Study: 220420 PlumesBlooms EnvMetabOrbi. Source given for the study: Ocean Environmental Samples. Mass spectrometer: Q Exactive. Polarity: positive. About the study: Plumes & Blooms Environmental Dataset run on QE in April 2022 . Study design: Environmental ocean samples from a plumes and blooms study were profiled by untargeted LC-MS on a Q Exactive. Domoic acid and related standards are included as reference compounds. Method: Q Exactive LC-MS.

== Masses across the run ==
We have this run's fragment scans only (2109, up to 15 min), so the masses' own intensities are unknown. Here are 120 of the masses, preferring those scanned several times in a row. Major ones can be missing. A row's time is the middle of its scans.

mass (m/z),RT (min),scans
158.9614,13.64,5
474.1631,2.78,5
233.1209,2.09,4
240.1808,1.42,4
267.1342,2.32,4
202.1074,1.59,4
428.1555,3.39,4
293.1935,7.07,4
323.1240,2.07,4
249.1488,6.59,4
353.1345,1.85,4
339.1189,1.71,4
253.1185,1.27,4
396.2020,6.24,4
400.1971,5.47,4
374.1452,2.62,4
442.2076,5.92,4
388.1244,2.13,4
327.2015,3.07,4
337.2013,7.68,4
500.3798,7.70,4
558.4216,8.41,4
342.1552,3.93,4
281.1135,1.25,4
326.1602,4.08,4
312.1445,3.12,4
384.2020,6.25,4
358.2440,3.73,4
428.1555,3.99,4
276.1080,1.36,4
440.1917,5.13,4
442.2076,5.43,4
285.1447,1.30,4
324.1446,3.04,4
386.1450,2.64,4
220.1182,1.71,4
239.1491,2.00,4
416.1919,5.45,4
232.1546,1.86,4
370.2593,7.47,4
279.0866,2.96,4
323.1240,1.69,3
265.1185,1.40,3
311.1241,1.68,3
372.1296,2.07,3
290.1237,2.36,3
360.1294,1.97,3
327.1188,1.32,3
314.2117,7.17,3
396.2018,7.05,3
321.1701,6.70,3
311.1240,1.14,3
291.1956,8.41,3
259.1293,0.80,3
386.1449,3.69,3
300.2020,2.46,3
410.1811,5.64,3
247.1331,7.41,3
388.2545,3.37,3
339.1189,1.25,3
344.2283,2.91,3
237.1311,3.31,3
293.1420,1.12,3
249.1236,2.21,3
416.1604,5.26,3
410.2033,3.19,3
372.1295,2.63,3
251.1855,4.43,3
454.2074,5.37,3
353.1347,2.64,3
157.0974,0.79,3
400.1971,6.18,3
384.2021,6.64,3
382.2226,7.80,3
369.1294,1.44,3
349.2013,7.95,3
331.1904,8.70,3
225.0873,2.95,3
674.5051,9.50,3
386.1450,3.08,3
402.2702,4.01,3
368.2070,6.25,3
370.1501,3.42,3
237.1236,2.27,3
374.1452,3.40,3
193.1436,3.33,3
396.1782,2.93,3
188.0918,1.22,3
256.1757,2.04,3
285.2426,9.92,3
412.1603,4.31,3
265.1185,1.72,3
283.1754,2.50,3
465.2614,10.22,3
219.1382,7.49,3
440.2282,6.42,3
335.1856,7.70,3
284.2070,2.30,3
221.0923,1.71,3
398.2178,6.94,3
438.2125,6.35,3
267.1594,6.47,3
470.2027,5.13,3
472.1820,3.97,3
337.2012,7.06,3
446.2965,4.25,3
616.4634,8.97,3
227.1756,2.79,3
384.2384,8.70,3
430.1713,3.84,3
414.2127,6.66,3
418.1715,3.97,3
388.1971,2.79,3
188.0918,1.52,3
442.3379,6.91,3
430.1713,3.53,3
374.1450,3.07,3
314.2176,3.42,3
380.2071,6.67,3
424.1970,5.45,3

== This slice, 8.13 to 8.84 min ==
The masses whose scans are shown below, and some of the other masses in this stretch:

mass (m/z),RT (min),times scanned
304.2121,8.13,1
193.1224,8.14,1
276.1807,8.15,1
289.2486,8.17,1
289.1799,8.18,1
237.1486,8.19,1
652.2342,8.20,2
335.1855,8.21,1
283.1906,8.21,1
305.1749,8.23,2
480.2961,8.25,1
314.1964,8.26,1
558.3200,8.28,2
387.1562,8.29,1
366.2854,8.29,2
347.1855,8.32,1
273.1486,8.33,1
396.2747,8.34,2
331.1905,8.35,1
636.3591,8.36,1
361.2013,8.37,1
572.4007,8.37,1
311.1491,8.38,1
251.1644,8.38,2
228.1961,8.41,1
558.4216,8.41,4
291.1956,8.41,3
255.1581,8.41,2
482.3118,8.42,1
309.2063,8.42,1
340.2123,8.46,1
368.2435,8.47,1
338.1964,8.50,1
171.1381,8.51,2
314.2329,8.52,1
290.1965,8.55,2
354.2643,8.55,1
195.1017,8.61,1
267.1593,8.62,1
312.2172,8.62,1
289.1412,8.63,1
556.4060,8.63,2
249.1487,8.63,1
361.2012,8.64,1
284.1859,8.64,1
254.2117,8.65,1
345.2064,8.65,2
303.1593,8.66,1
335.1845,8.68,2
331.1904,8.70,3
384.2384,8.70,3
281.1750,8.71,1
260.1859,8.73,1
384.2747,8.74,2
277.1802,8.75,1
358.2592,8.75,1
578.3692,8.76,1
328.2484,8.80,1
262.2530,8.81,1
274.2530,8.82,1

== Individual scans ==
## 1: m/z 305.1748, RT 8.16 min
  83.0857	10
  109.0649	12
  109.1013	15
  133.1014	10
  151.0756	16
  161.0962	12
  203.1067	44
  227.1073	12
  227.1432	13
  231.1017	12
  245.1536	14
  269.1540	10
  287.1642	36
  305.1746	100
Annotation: The ion is C18H25O4+. Confidence 1.00.
Annotated peaks: 83.0857: C6H11+ | 109.0649: C7H9O+ | 109.1013: C8H13+ | 133.1014: C10H13+ | 151.0756: C9H11O2+ | 161.0962: C11H13O+ | 203.1067: C13H15O2+ | 227.1073: C15H15O2+ | 227.1432: C16H19O+ | 231.1017: C14H15O3+ | 245.1536: C16H21O2+ | 269.1540: C18H21O2+ | 287.1642: C18H23O3+ | 305.1746: precursor

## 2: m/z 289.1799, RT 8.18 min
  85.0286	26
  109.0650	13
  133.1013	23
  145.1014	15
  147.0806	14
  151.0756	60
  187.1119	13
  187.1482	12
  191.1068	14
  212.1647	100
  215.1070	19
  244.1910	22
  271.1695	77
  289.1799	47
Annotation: The ion is C18H25O3+. Confidence 1.00.
Annotated peaks: 85.0286: C4H5O2+ | 109.0650: C7H9O+ | 133.1013: C10H13+ | 145.1014: C11H13+ | 147.0806: C10H11O+ | 151.0756: C9H11O2+ | 187.1119: C13H15O+ | 187.1482: C14H19+ | 191.1068: C12H15O2+ | 215.1070: C14H15O2+ | 271.1695: C18H23O2+ | 289.1799: precursor

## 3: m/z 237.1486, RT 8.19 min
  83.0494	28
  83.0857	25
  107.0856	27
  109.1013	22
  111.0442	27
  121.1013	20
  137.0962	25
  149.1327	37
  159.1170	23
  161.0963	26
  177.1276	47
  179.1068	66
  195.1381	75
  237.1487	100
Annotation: The ion is C14H21O3+. Confidence 1.00.
Annotated peaks: 83.0494: C5H7O+ | 83.0857: C6H11+ | 107.0856: C8H11+ | 109.1013: C8H13+ | 111.0442: C6H7O2+ | 121.1013: C9H13+ | 137.0962: C9H13O+ | 149.1327: C11H17+ | 159.1170: C12H15+ | 161.0963: C11H13O+ | 177.1276: C12H17O+ | 179.1068: C11H15O2+ | 195.1381: C12H19O2+ | 237.1487: precursor

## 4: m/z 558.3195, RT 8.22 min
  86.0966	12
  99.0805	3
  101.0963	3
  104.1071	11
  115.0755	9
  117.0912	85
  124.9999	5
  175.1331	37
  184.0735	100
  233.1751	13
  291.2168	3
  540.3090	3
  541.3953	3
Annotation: Tentatively the lipid LPC 20:5;O (C28H48NO8P, [M+H]+). Confidence 0.61.
Annotated peaks: 86.0966: C5H12N+ | 104.1071: C5H14NO+ | 115.0755: C6H11O2+ | 117.0912: C6H13O2+ | 124.9999: C2H6O4P+ | 175.1331: C9H19O3+ | 184.0735: C5H15NO4P+ | 233.1751: C12H25O4+

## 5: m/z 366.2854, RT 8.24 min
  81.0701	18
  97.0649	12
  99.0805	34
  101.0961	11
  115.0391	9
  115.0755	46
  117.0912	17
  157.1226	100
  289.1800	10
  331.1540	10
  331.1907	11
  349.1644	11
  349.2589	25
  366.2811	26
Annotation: The ion is C18H40NO6+. Confidence 0.98.
Annotated peaks: 81.0701: C6H9+ | 97.0649: C6H9O+ | 99.0805: C6H11O+ | 101.0961: C6H13O+ | 115.0391: C5H7O3+ | 115.0755: C6H11O2+ | 117.0912: C6H13O2+ | 157.1226: C9H17O2+ | 349.2589: C18H37O6+ | 366.2811: precursor

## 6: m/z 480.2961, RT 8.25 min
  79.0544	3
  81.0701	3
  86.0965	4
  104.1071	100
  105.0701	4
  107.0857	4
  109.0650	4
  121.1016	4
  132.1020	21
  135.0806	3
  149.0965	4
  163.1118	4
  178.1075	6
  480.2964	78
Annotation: Best ion formula, uncertain: C26H42NO7+. Another ion of the same compound would help confirm this. Confidence 0.61.
Annotated peaks: 86.0965: C5H12N+ | 104.1071: C5H14NO+ | 107.0857: C8H11+ | 132.1020: C6H14NO2+ | 178.1075: C7H16NO4+ | 480.2964: precursor

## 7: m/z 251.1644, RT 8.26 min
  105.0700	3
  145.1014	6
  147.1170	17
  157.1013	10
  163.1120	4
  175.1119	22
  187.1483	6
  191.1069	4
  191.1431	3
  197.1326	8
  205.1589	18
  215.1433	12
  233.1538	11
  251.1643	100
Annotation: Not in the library, but it fragments like parthenolide (C=C1C(=O)OC2C1CCC(C)=CCCC1(C)OC21) offset by +2.0157 = +H2. So [M+H]+ of C15H22O3. Likely change: two more hydrogens (a reduced form). Treat the relationship as a lead only.
Annotated peaks: 105.0700: C8H9+ | 145.1014: C11H13+ | 147.1170: C11H15+ | 157.1013: C12H13+ | 163.1120: C11H15O+ | 175.1119: C12H15O+ | 187.1483: C14H19+ | 191.1069: C12H15O2+ | 191.1431: C13H19O+ | 197.1326: C15H17+ | 205.1589: C14H21O+ | 215.1433: C15H19O+ | 233.1538: C15H21O2+ | 251.1643: precursor

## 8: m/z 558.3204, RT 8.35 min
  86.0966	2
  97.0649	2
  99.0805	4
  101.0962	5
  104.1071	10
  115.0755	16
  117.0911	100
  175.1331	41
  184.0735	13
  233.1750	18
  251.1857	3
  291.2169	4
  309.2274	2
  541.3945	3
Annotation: Tentatively the lipid LPC 20:5;O (C28H48NO8P, [M+H]+). Confidence 0.61.
Annotated peaks: 99.0805: C6H11O+ | 101.0962: C6H13O+ | 104.1071: C5H14NO+ | 115.0755: C6H11O2+ | 117.0911: C6H13O2+ | 175.1331: C9H19O3+ | 184.0735: C5H15NO4P+ | 233.1750: C12H25O4+ | 291.2169: C15H31O5+

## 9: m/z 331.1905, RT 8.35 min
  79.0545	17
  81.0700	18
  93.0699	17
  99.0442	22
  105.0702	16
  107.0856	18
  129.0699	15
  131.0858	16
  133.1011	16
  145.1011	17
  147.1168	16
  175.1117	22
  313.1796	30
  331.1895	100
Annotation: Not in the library, but it fragments like norethindrone (C#CC1(O)CCC2C3CC=C4CC(=O)CCC4C3CCC21C) offset by +31.9898 = +O2. Formula C20H26O4, [M+H]+. The scaffold is a hypothesis.
Annotated peaks: 79.0545: C6H7+ | 81.0700: C6H9+ | 93.0699: C7H9+ | 99.0442: C5H7O2+ | 105.0702: C8H9+ | 107.0856: C8H11+ | 129.0699: C10H9+ | 131.0858: C10H11+ | 133.1011: C10H13+ | 145.1011: C11H13+ | 175.1117: C12H15O+ | 313.1796: C20H25O3+ | 331.1895: precursor

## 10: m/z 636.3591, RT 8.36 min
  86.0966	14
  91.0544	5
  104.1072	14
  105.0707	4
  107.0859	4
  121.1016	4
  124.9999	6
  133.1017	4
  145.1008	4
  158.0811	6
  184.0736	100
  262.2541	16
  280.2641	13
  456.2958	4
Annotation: By mass alone: 158.0811 C7H12NO3+, 104.1072 C5H14NO+, 86.0966 C5H12N+.

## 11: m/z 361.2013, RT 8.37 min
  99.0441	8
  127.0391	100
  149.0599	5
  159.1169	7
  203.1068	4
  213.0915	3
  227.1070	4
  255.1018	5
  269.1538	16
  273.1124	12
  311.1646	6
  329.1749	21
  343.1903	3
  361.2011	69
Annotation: The ion is C21H29O5+. Confidence 0.98.
Annotated peaks: 99.0441: C5H7O2+ | 127.0391: C6H7O3+ | 149.0599: C9H9O2+ | 159.1169: C12H15+ | 269.1538: C18H21O2+ | 273.1124: C16H17O4+ | 311.1646: C20H23O3+ | 329.1749: C20H25O4+ | 361.2011: precursor

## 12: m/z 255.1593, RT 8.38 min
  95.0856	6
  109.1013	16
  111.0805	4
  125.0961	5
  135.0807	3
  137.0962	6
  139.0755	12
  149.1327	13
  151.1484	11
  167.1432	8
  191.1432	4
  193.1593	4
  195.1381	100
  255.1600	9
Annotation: The ion is C14H23O4+. Confidence 0.99.
Annotated peaks: 95.0856: C7H11+ | 109.1013: C8H13+ | 125.0961: C8H13O+ | 137.0962: C9H13O+ | 139.0755: C8H11O2+ | 149.1327: C11H17+ | 151.1484: C11H19+ | 167.1432: C11H19O+ | 191.1432: C13H19O+ | 195.1381: C12H19O2+ | 255.1600: precursor

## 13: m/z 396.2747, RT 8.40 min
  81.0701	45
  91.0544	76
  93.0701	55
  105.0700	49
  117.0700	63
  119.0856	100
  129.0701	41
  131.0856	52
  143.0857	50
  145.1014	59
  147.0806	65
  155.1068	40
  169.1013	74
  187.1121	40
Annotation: The ion is C22H38NO5+. Confidence 1.00.
Annotated peaks: 81.0701: C6H9+ | 91.0544: C7H7+ | 93.0701: C7H9+ | 105.0700: C8H9+ | 117.0700: C9H9+ | 119.0856: C9H11+ | 129.0701: C10H9+ | 131.0856: C10H11+ | 143.0857: C11H11+ | 145.1014: C11H13+ | 147.0806: C10H11O+ | 155.1068: C9H15O2+ | 169.1013: C13H13+ | 187.1121: C13H15O+

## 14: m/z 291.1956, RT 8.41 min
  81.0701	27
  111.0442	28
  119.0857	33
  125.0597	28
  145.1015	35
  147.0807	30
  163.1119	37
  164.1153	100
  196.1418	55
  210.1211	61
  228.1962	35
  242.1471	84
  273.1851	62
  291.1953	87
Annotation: Best ion formula, uncertain: C18H27O3+. Confidence 0.79.
Annotated peaks: 81.0701: C6H9+ | 111.0442: C6H7O2+ | 119.0857: C9H11+ | 125.0597: C7H9O2+ | 145.1015: C11H13+ | 147.0807: C10H11O+ | 163.1119: C11H15O+ | 273.1851: C18H25O2+ | 291.1953: precursor

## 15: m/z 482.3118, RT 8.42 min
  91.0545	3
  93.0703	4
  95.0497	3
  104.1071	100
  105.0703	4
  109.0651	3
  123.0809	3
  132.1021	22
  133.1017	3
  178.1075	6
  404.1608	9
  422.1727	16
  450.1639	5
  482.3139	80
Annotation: Tentative formulas, best first: C26H44NO7+ 0.59. Assuming C26H44NO7+: assigned product ions: 178.1075 C7H16NO4+, 132.1021 C6H14NO2+, 105.0703 C8H9+, 104.1071 C5H14NO+, 93.0703 C7H9+.

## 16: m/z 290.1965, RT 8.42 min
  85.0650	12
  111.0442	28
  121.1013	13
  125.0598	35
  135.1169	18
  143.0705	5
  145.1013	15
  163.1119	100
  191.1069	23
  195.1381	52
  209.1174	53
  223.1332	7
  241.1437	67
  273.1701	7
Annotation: The ion is C14H28NO5+. Confidence 1.00.
Annotated peaks: 85.0650: C5H9O+ | 111.0442: C6H7O2+ | 121.1013: C9H13+ | 125.0598: C7H9O2+ | 135.1169: C10H15+ | 143.0705: C7H11O3+ | 145.1013: C11H13+ | 163.1119: C11H15O+ | 191.1069: C12H15O2+ | 195.1381: C12H19O2+ | 209.1174: C12H17O3+ | 223.1332: C13H19O3+ | 241.1437: C13H21O4+ | 273.1701: C14H25O5+

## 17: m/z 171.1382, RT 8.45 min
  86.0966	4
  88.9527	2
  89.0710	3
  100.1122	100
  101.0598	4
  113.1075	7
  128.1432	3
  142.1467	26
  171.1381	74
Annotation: Likely formula C10H18O2 ([M+H]+, ion C10H19O2+). Much of the strong signal is not assigned to this ion.

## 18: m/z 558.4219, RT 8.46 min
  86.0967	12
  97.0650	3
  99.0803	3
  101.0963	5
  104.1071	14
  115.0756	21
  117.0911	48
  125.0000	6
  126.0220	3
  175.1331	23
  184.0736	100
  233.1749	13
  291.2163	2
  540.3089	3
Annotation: By mass alone: 117.0911 C6H13O2+, 115.0756 C6H11O2+, 104.1071 C5H14NO+, 101.0963 C6H13O+, 86.0967 C5H12N+.

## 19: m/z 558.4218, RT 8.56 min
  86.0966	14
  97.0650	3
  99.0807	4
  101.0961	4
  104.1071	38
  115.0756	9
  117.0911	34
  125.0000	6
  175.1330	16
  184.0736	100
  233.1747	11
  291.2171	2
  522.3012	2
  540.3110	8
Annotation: By mass alone: 117.0911 C6H13O2+, 115.0756 C6H11O2+, 104.1071 C5H14NO+, 86.0966 C5H12N+.

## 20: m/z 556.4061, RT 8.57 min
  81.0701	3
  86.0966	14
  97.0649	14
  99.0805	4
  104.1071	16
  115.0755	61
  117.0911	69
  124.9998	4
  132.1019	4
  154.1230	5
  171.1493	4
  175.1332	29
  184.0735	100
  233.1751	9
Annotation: By mass alone: 154.1230 C9H16NO+, 117.0911 C6H13O2+, 115.0755 C6H11O2+, 104.1071 C5H14NO+, 97.0649 C6H9O+, 86.0966 C5H12N+.

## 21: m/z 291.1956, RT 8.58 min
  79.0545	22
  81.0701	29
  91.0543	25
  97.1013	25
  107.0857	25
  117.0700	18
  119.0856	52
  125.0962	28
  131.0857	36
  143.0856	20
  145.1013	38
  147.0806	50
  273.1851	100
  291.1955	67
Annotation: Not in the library, but it fragments like parthenolide (C=C1C(=O)OC2C1CCC(C)=CCCC1(C)OC21) offset by +42.0470 = +C3H6. Likely C18H26O3, observed as [M+H]+. The scaffold is a hypothesis.
Annotated peaks: 79.0545: C6H7+ | 81.0701: C6H9+ | 91.0543: C7H7+ | 107.0857: C8H11+ | 117.0700: C9H9+ | 119.0856: C9H11+ | 131.0857: C10H11+ | 143.0856: C11H11+ | 145.1013: C11H13+ | 147.0806: C10H11O+ | 273.1851: C18H25O2+ | 291.1955: precursor

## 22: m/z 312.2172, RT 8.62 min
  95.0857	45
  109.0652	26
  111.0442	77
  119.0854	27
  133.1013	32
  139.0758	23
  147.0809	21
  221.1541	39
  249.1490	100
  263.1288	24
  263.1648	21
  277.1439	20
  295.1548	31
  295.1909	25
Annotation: Likely formula C17H26O4 ([M+NH4]+, ion C17H30NO4+). Confidence 0.85.
Annotated peaks: 95.0857: C7H11+ | 109.0652: C7H9O+ | 111.0442: C6H7O2+ | 119.0854: C9H11+ | 133.1013: C10H13+ | 139.0758: C8H11O2+ | 147.0809: C10H11O+ | 221.1541: C14H21O2+ | 249.1490: C15H21O3+ | 263.1648: C16H23O3+ | 295.1909: C17H27O4+

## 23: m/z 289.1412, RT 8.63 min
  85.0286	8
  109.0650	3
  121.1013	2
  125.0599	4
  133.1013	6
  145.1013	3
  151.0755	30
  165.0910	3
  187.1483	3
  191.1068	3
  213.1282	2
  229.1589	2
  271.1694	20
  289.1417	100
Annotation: Likely formula C15H22O4 ([M+Na]+, ion C15H22NaO4+). Confidence 0.87.
Annotated peaks: 85.0286: C4H5O2+ | 109.0650: C7H9O+ | 121.1013: C9H13+ | 125.0599: C7H9O2+ | 133.1013: C10H13+ | 145.1013: C11H13+ | 151.0755: C9H11O2+ | 165.0910: C10H13O2+ | 187.1483: C14H19+ | 191.1068: C12H15O2+ | 213.1282: C15H17O+ | 289.1417: precursor

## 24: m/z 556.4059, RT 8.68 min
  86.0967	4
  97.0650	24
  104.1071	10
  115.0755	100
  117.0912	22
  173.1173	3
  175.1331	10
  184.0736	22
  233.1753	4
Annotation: Likely formula C27H54O10 ([M+NH4]+, ion C27H58NO10+). This scan alone may not settle the call. Confidence 0.89.
Annotated peaks: 97.0650: C6H9O+ | 115.0755: C6H11O2+ | 117.0912: C6H13O2+ | 175.1331: C9H19O3+ | 233.1753: C12H25O4+

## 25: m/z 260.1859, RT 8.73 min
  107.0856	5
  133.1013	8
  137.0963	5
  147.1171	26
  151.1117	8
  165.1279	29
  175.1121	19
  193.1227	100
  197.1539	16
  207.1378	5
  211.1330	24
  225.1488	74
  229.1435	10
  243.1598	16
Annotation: The ion is C13H26NO4+. Confidence 1.00.
Annotated peaks: 107.0856: C8H11+ | 133.1013: C10H13+ | 137.0963: C9H13O+ | 147.1171: C11H15+ | 151.1117: C10H15O+ | 165.1279: C11H17O+ | 175.1121: C12H15O+ | 193.1227: C12H17O2+ | 197.1539: C12H21O2+ | 207.1378: C13H19O2+ | 211.1330: C12H19O3+ | 225.1488: C13H21O3+ | 229.1435: C12H21O4+ | 243.1598: C13H23O4+

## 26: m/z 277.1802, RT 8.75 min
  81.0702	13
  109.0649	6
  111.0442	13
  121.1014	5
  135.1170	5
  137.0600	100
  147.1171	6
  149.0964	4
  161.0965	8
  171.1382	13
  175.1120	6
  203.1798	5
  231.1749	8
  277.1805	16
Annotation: The ion is C17H25O3+. Confidence 1.00.
Annotated peaks: 81.0702: C6H9+ | 109.0649: C7H9O+ | 111.0442: C6H7O2+ | 121.1014: C9H13+ | 135.1170: C10H15+ | 137.0600: C8H9O2+ | 147.1171: C11H15+ | 149.0964: C10H13O+ | 161.0965: C11H13O+ | 171.1382: C10H19O2+ | 175.1120: C12H15O+ | 203.1798: C15H23+ | 231.1749: C16H23O+ | 277.1805: precursor

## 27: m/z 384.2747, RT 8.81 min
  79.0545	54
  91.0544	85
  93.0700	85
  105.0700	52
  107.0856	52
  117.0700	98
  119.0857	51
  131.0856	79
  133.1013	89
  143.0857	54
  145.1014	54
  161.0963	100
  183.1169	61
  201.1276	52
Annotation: The ion is C21H38NO5+. Confidence 0.99.
Annotated peaks: 79.0545: C6H7+ | 91.0544: C7H7+ | 93.0700: C7H9+ | 105.0700: C8H9+ | 107.0856: C8H11+ | 117.0700: C9H9+ | 119.0857: C9H11+ | 131.0856: C10H11+ | 133.1013: C10H13+ | 143.0857: C11H11+ | 145.1014: C11H13+ | 161.0963: C11H13O+ | 183.1169: C14H15+ | 201.1276: C14H17O+

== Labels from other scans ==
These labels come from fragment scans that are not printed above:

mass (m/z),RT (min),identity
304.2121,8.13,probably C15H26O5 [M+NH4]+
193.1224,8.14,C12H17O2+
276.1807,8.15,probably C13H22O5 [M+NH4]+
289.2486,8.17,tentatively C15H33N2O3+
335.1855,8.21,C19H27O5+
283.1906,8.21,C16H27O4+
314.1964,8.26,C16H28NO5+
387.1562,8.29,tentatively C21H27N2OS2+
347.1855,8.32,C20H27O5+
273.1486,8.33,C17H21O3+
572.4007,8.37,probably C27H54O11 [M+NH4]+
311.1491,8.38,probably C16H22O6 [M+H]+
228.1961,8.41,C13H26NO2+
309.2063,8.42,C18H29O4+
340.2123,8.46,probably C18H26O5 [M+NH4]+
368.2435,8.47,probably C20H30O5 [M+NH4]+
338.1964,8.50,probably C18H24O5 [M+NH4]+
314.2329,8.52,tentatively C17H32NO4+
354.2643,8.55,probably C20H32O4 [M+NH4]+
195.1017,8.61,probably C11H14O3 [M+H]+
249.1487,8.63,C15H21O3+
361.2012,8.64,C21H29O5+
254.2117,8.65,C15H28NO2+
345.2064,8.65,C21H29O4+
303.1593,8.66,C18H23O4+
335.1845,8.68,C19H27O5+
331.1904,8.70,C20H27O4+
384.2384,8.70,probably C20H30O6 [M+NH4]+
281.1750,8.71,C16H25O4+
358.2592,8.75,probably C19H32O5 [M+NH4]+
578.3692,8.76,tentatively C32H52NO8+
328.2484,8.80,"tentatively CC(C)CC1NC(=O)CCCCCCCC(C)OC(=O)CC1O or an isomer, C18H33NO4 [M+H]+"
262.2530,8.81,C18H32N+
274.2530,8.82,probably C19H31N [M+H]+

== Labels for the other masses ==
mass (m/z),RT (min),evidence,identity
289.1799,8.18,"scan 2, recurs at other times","C18H25O3+ (perhaps background, or a peak's tail)"
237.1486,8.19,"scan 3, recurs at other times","C14H21O3+ (perhaps background, or a peak's tail)"
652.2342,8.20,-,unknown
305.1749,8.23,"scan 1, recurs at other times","C18H25O4+ (perhaps background, or a peak's tail)"
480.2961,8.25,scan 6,tentatively C26H42NO7+
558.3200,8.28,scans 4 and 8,"tentatively LPC 20:5;O, C28H48NO8P [M+H]+"
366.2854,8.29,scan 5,C18H40NO6+
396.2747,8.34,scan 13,C22H38NO5+
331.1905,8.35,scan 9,probably C20H26O4 [M+H]+
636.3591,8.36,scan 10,unknown
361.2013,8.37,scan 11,C21H29O5+
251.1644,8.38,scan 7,probably C15H22O3 [M+H]+
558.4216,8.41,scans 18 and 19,unknown
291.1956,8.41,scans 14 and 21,probably C18H26O3 [M+H]+
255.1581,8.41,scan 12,C14H23O4+
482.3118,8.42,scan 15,unknown
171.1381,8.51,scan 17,probably C10H18O2 [M+H]+ (the spectrum may be mixed)
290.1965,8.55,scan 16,C14H28NO5+
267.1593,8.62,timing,probably [M+H]+ of the molecule that gives 289.1412 (C15H22O4)
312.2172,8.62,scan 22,probably C17H26O4 [M+NH4]+
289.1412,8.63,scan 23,probably C15H22O4 [M+Na]+
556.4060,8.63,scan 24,probably C27H54O10 [M+NH4]+
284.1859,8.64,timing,probably [M+NH4]+ of the molecule that gives 289.1412 (C15H22O4)
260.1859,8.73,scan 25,C13H26NO4+
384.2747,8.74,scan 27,C21H38NO5+
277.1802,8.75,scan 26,C17H25O3+

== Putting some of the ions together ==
- At 8.63 min, 3 masses probably come from one molecule, C15H22O4: 289.1412 [M+Na]+, 267.1593 [M+H]+ and 284.1859 [M+NH4]+.